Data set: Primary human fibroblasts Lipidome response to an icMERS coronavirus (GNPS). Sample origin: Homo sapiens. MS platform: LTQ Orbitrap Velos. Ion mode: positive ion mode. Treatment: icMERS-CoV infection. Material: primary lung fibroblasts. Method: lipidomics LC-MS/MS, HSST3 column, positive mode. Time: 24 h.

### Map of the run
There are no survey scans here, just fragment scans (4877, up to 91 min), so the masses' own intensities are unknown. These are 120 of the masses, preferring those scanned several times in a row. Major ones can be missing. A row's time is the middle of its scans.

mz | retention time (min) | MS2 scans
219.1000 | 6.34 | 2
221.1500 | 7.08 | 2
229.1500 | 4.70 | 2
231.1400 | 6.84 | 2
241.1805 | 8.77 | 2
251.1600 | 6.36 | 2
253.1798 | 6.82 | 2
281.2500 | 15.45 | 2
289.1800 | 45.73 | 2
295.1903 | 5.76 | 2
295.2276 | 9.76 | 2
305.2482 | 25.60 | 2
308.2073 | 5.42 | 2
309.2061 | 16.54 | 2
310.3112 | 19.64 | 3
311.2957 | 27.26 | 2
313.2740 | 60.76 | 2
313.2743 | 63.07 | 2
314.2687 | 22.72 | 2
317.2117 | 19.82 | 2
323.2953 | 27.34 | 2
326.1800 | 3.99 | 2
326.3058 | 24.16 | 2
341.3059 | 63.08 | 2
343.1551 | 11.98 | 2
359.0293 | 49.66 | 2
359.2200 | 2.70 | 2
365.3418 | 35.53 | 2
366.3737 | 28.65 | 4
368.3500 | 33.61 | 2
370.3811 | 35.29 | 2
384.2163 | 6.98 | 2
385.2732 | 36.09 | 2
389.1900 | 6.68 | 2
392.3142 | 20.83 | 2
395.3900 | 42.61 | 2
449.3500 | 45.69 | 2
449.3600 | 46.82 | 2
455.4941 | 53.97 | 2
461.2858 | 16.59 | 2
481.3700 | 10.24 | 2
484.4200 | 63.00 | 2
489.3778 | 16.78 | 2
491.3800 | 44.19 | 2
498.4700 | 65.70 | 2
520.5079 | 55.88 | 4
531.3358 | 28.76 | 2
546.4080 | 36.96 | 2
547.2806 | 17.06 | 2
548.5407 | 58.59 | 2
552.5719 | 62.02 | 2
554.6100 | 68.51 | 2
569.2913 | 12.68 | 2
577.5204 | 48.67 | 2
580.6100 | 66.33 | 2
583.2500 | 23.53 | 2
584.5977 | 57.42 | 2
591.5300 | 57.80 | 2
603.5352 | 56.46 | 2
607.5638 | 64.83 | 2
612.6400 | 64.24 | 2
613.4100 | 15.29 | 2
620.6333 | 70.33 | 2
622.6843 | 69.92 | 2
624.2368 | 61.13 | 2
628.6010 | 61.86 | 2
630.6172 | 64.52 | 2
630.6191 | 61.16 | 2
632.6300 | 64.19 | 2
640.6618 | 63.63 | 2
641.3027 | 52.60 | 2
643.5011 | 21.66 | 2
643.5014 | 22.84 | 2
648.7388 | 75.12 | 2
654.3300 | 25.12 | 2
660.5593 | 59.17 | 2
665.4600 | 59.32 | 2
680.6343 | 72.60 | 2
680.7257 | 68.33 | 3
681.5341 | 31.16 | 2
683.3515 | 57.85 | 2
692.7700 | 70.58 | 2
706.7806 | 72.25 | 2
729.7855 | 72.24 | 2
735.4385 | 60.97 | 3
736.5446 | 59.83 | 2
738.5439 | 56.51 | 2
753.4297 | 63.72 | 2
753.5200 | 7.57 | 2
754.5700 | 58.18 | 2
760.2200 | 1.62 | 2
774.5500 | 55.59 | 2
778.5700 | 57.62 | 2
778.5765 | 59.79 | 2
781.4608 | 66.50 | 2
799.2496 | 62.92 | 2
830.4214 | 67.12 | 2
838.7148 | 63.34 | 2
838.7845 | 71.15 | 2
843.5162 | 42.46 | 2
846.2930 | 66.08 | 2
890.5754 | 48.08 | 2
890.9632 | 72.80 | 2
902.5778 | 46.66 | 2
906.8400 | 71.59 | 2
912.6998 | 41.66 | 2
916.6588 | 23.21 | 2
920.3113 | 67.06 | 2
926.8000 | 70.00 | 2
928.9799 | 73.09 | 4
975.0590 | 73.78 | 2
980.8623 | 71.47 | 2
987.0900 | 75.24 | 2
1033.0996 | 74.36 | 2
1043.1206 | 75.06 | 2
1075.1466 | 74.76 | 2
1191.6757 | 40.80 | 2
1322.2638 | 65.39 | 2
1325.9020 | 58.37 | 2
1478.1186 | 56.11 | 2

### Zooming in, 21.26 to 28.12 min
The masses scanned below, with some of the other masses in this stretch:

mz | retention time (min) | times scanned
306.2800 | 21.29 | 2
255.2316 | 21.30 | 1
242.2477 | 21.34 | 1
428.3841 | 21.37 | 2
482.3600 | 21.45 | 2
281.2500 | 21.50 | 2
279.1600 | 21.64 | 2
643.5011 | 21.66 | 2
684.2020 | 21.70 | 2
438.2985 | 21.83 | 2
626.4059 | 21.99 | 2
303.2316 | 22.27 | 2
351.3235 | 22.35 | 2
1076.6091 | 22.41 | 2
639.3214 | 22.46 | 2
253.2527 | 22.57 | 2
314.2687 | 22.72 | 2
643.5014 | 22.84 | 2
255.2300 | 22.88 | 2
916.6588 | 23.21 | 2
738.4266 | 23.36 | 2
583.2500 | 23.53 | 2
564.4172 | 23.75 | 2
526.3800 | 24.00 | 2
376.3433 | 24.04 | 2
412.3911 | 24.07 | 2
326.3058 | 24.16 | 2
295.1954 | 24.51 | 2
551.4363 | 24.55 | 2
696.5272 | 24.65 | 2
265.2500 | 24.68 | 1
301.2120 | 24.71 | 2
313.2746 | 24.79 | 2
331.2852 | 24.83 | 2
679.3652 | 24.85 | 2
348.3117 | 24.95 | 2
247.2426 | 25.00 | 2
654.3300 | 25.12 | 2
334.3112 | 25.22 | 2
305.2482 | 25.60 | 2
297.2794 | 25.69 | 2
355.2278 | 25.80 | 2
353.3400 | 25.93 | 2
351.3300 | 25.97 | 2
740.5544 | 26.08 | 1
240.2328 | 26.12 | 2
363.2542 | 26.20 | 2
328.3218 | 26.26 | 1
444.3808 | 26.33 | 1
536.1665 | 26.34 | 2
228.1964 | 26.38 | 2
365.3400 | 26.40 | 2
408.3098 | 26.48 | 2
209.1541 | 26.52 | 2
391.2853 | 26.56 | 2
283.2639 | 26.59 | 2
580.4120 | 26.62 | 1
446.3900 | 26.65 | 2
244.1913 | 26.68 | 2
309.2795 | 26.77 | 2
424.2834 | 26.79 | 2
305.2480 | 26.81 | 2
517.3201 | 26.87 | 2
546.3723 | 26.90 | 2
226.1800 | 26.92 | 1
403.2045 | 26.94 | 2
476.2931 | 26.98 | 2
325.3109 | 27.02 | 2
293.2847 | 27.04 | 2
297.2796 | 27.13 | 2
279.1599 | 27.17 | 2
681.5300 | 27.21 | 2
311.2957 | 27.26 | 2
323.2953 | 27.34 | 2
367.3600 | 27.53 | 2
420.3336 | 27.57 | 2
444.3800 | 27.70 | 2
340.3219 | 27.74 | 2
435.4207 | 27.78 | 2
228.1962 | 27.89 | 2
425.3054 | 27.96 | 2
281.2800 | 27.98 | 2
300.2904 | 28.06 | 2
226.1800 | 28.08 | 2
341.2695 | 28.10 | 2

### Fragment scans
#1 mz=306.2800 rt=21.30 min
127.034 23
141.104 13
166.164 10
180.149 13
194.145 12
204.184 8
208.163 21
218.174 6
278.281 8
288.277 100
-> Best ion formula, uncertain: C20H36NO+. Some main peaks are unassigned, so the spectrum may be mixed.

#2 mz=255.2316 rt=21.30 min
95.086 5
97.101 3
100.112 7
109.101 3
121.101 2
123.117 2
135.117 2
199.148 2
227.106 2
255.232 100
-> Ion formula C16H31O2+; adduct and structure open. Confidence 1.00.
Fragment ions: 95.086 = C7H11+; 97.101 = C7H13+; 109.101 = C8H13+; 121.101 = C9H13+; 123.117 = C9H15+; 135.117 = C10H15+; 255.232 = precursor

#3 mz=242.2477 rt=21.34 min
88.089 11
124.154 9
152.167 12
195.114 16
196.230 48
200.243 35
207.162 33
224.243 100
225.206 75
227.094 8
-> Best ion formula, uncertain: C15H32NO+. Some main peaks are unassigned, so the spectrum may be mixed.

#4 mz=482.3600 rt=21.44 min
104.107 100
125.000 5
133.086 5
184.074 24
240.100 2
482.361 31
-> Probably LPC O-16:0, C24H52NO6P, as [M+H]+. Confidence 0.83.
Fragment ions: 104.107 = C5H14NO+; 125.000 = C2H6O4P+; 184.074 = C5H15NO4P+; 482.361 = precursor

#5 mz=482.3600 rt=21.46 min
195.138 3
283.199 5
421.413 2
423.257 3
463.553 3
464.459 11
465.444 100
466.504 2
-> Ion formula C24H53NO6P+; adduct and structure open. This scan alone may not settle the call. Some main peaks are unassigned, so the spectrum may be mixed.

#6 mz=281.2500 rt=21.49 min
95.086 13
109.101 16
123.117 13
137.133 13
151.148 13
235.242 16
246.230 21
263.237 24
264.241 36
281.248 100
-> Ion formula C18H33O2+; adduct and structure open. Confidence 1.00.
Fragment ions: 95.086 = C7H11+; 109.101 = C8H13+; 123.117 = C9H15+; 137.133 = C10H17+; 151.148 = C11H19+; 235.242 = C17H31+ loss of CH2O2; 263.237 = C18H31O+ loss of H2O; 281.248 = precursor

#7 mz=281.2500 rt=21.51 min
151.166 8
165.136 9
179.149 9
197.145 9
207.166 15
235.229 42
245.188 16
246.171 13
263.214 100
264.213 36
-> Ion formula C18H33O2+; adduct and structure open. This scan alone may not settle the call. Some main peaks are unassigned, so the spectrum may be mixed.

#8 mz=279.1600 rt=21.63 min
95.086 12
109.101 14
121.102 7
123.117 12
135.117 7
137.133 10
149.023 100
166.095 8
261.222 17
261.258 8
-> C16H23O4+; most likely C16H22O4 as [M+H]+. No structure assigned. Confidence 0.95. Class: Benzene and substituted derivatives.
Chance of each structure for C16H22O4 [M+H]+: 0.20 Dibutyl phthalate, CCCCOC(=O)c1ccccc1C(=O)OCCCC; 0.11 Diisobutyl phthalate, CC(C)COC(=O)c1ccccc1C(=O)OCC(C)C; 0.06 MEHP, CCCCC(CC)COC(=O)c1ccccc1C(=O)O; 0.04 Octyl hydrogen phthalate, CCCCCCCCOC(=O)c1ccccc1C(=O)O; 0.59 not listed
Fragment ions: 95.086 = C7H11+; 109.101 = C8H13+; 121.102 = C9H13+; 123.117 = C9H15+; 135.117 = C10H15+; 137.133 = C10H17+; 149.023 = C8H5O3+

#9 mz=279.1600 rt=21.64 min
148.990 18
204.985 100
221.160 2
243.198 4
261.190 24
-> Ion formula C16H23O4+; adduct and structure open. This scan alone may not settle the call. Some main peaks are unassigned, so the spectrum may be mixed.

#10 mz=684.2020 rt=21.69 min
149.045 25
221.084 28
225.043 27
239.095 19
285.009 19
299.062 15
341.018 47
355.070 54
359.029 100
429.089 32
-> Likely siloxane background ion. Confidence 0.95.

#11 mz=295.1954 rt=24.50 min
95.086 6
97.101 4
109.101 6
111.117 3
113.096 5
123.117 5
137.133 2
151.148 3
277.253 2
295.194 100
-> Ranked ion formulas (unconfirmed): C14H31O4S+ 0.13. Fragments with one fitting formula: 151.148 C11H19+, 137.133 C10H17+, 123.117 C9H15+, 111.117 C8H15+, 109.101 C8H13+, 97.101 C7H13+, 95.086 C7H11+.

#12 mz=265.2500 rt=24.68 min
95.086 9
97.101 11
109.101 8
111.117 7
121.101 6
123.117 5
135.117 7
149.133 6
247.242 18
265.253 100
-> Best ion formula, uncertain: C18H33O+. Confidence 0.80.
Fragment ions: 95.086 = C7H11+; 97.101 = C7H13+; 109.101 = C8H13+; 111.117 = C8H15+; 121.101 = C9H13+; 123.117 = C9H15+; 135.117 = C10H15+; 149.133 = C11H17+; 247.242 = C18H31+ loss of H2O; 265.253 = precursor

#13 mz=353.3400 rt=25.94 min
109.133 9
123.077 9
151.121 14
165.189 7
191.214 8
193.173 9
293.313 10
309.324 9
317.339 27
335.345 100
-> Ion formula C23H45O2+; adduct and structure open. This scan alone may not settle the call. Some main peaks are unassigned, so the spectrum may be mixed.

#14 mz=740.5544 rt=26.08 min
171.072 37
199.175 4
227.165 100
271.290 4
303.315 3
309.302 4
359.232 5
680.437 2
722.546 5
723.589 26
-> [M+NH4]+ of C38H74O12; a weak lead is CCCCCCCCCCCC(=O)OCCOCCOCCOCCOCCOCCOCCOCCOCCOC(=O)CCCCCCC or something close to it. This scan alone may not settle the call. Confidence 0.59.
Fragment ions: 227.165 = C13H23O3+; 722.546 = C38H76NO11+ loss of H2O

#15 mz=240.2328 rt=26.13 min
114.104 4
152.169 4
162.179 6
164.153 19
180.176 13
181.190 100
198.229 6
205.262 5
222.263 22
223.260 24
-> Best ion formula, uncertain: C15H30NO+. Some main peaks are unassigned, so the spectrum may be mixed.

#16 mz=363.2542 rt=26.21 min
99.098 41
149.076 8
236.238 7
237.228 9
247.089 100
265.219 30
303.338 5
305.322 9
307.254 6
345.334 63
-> Ion formula C22H35O4+; adduct and structure open. This scan alone may not settle the call. Some main peaks are unassigned, so the spectrum may be mixed.

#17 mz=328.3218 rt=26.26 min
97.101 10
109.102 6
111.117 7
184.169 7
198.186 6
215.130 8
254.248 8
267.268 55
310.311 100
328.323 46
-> [M+H]+ of C20H41NO2; a weak lead is NAE 18:0, CCCCCCCCCCCCCCCCCC(=O)NCCO or something close to it. Confidence 0.56.
Chance of each structure for C20H41NO2 [M+H]+: 0.17 NAE 18:0, CCCCCCCCCCCCCCCCCC(=O)NCCO; 0.07 N-(hydroxymethyl)-N-methyloctadecanamide, CCCCCCCCCCCCCCCCCC(=O)N(C)CO; 0.76 not listed
Fragment ions: 97.101 = C7H13+; 109.102 = C8H13+; 111.117 = C8H15+; 184.169 = C11H22NO+; 198.186 = C12H24NO+; 254.248 = C16H32NO+ loss of C4H10O; 267.268 = C18H35O+ loss of C2H7NO; 310.311 = C20H40NO+ loss of H2O; 328.323 = precursor

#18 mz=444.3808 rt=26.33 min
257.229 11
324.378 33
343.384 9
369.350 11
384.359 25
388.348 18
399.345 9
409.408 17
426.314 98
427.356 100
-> Mass differences fit NH3 to 427.356, C2H4O2 to 384.359, C2H5NO2 to 369.350.

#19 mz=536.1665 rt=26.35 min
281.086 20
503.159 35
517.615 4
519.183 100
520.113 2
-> Likely siloxane background ion. This scan alone may not settle the call. Confidence 0.93.

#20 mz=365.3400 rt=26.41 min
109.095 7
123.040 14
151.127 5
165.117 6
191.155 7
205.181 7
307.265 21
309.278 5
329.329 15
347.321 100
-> Ion formula C24H45O2+; adduct and structure open. This scan alone may not settle the call. Some main peaks are unassigned, so the spectrum may be mixed.

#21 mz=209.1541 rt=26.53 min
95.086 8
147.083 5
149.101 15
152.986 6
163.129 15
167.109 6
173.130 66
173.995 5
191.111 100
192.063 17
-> Best ion formula, uncertain: C13H21O2+. Some main peaks are unassigned, so the spectrum may be mixed.

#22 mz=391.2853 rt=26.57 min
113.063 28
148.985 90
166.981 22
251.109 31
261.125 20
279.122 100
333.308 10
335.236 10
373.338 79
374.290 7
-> Best ion formula, uncertain: C24H39O4+. Some main peaks are unassigned, so the spectrum may be mixed.

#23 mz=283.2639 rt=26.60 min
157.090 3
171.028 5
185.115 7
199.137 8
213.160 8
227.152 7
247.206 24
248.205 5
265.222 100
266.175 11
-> Ion formula C18H35O2+; adduct and structure open. This scan alone may not settle the call. Some main peaks are unassigned, so the spectrum may be mixed.

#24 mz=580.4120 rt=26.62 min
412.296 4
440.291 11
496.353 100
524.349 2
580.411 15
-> Best ion formula, uncertain: C35H54N3O4+. Confidence 0.64.
Fragment ions: 440.291 = C26H38N3O3+; 496.353 = C30H46N3O3+ loss of C5H8O; 580.411 = precursor

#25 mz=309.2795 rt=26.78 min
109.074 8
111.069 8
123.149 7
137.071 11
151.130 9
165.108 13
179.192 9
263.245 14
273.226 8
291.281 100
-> Ion formula C20H37O2+; adduct and structure open. This scan alone may not settle the call. Some main peaks are unassigned, so the spectrum may be mixed.

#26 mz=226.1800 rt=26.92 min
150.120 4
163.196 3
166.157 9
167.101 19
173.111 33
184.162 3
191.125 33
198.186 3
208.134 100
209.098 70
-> Ion formula C13H24NO2+; adduct and structure open. This scan alone may not settle the call. Some main peaks are unassigned, so the spectrum may be mixed.

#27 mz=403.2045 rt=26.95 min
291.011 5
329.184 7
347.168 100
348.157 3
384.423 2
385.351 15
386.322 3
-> Ranked ion formulas (unconfirmed): C22H31N2O3S+ 0.12.

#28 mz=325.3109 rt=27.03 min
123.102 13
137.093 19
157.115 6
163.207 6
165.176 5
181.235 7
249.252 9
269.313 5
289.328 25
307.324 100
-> Ion formula C21H41O2+; adduct and structure open. This scan alone may not settle the call. Some main peaks are unassigned, so the spectrum may be mixed.

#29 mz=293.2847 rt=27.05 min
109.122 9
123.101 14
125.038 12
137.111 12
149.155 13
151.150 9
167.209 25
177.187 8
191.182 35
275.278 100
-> Ion formula C20H37O+; adduct and structure open. This scan alone may not settle the call.

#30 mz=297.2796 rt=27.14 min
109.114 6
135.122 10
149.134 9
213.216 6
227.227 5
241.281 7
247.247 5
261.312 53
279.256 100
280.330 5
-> Best ion formula, uncertain: C19H37O2+. Some main peaks are unassigned, so the spectrum may be mixed.

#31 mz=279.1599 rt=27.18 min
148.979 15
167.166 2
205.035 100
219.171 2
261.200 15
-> Ion formula C16H23O4+; adduct and structure open. This scan alone may not settle the call. Some main peaks are unassigned, so the spectrum may be mixed.

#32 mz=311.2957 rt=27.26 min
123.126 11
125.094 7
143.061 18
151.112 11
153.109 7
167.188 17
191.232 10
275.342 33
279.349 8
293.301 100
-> Ion formula C20H39O2+; adduct and structure open. This scan alone may not settle the call. Some main peaks are unassigned, so the spectrum may be mixed.

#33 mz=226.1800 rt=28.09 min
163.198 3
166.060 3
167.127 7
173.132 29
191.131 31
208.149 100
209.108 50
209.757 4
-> Ion formula C13H24NO2+; adduct and structure open. This scan alone may not settle the call. Some main peaks are unassigned, so the spectrum may be mixed.

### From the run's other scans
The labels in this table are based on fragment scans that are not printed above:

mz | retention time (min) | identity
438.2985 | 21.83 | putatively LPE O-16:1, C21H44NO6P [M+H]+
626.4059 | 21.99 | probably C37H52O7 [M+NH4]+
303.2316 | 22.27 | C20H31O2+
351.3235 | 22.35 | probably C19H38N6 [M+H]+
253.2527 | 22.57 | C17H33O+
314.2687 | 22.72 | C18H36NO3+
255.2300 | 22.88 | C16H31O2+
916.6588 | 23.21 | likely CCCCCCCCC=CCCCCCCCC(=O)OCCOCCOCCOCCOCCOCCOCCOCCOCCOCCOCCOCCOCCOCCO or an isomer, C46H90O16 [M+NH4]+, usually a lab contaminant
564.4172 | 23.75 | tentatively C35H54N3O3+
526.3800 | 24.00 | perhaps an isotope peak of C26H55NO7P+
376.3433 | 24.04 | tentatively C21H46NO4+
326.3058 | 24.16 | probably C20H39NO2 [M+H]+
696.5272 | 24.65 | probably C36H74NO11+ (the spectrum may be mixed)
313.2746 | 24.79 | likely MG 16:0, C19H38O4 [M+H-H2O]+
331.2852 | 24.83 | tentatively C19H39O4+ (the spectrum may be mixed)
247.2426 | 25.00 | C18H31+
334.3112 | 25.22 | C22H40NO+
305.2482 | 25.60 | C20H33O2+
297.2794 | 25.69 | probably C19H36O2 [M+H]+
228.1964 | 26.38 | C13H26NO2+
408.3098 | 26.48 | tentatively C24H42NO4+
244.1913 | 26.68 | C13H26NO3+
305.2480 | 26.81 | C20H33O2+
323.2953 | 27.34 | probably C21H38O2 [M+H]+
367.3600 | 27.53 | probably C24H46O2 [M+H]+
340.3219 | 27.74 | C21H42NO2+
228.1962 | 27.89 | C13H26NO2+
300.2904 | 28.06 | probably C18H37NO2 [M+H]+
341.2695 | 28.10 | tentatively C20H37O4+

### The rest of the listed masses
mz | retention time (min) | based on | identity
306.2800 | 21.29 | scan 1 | tentatively C20H36NO+ (the spectrum may be mixed)
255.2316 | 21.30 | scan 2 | C16H31O2+
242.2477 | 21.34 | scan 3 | tentatively C15H32NO+ (the spectrum may be mixed)
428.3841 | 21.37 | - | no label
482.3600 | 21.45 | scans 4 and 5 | likely LPC O-16:0, C24H52NO6P [M+H]+
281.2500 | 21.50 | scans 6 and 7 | C18H33O2+
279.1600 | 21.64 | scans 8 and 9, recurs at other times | probably C16H22O4 [M+H]+ (perhaps background, or a peak's tail)
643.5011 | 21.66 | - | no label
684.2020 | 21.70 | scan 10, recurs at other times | probably a siloxane background ion (perhaps background, or a peak's tail)
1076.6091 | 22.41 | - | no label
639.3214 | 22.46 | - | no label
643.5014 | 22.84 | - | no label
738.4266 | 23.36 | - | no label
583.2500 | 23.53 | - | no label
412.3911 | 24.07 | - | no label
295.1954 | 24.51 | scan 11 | no label
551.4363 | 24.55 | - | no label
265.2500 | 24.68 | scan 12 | tentatively C18H33O+
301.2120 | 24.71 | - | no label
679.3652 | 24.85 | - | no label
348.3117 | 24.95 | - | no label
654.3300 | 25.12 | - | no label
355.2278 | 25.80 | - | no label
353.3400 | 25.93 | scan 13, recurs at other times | probably C23H45O2+ (the spectrum may be mixed) (perhaps background, or a peak's tail)
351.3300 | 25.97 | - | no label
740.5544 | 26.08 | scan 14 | tentatively CCCCCCCCCCCC(=O)OCCOCCOCCOCCOCCOCCOCCOCCOCCOC(=O)CCCCCCC or an isomer, C38H74O12 [M+NH4]+, usually a lab contaminant
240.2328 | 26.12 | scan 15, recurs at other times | tentatively C15H30NO+ (the spectrum may be mixed) (perhaps background, or a peak's tail)
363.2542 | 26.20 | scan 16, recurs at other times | probably C22H35O4+ (the spectrum may be mixed) (perhaps background, or a peak's tail)
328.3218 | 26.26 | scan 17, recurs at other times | tentatively NAE 18:0 or an isomer, C20H41NO2 [M+H]+ (perhaps background, or a peak's tail)
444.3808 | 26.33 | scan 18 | no label
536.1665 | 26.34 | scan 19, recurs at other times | probably a siloxane background ion (perhaps background, or a peak's tail)
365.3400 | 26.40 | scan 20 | probably C24H45O2+ (the spectrum may be mixed)
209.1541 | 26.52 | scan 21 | tentatively C13H21O2+ (the spectrum may be mixed)
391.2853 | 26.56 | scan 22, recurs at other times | tentatively C24H39O4+ (the spectrum may be mixed) (perhaps background, or a peak's tail)
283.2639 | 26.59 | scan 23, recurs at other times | probably C18H35O2+ (the spectrum may be mixed) (perhaps background, or a peak's tail)
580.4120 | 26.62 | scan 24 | tentatively C35H54N3O4+
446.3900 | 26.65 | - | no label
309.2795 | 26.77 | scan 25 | probably C20H37O2+ (the spectrum may be mixed)
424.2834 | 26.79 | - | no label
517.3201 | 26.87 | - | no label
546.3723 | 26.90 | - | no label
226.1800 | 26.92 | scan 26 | probably C13H24NO2+ (the spectrum may be mixed)
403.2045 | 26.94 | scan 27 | no label
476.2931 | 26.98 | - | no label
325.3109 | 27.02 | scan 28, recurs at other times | probably C21H41O2+ (the spectrum may be mixed) (perhaps background, or a peak's tail)
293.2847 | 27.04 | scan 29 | probably C20H37O+
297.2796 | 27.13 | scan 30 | tentatively C19H37O2+ (the spectrum may be mixed)
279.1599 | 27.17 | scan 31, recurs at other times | probably C16H23O4+ (the spectrum may be mixed) (perhaps background, or a peak's tail)
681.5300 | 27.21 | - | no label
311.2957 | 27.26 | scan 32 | probably C20H39O2+ (the spectrum may be mixed)
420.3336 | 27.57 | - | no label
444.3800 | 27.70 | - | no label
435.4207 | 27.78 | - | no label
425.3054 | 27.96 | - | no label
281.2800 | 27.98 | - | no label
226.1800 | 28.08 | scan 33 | probably C13H24NO2+ (the spectrum may be mixed)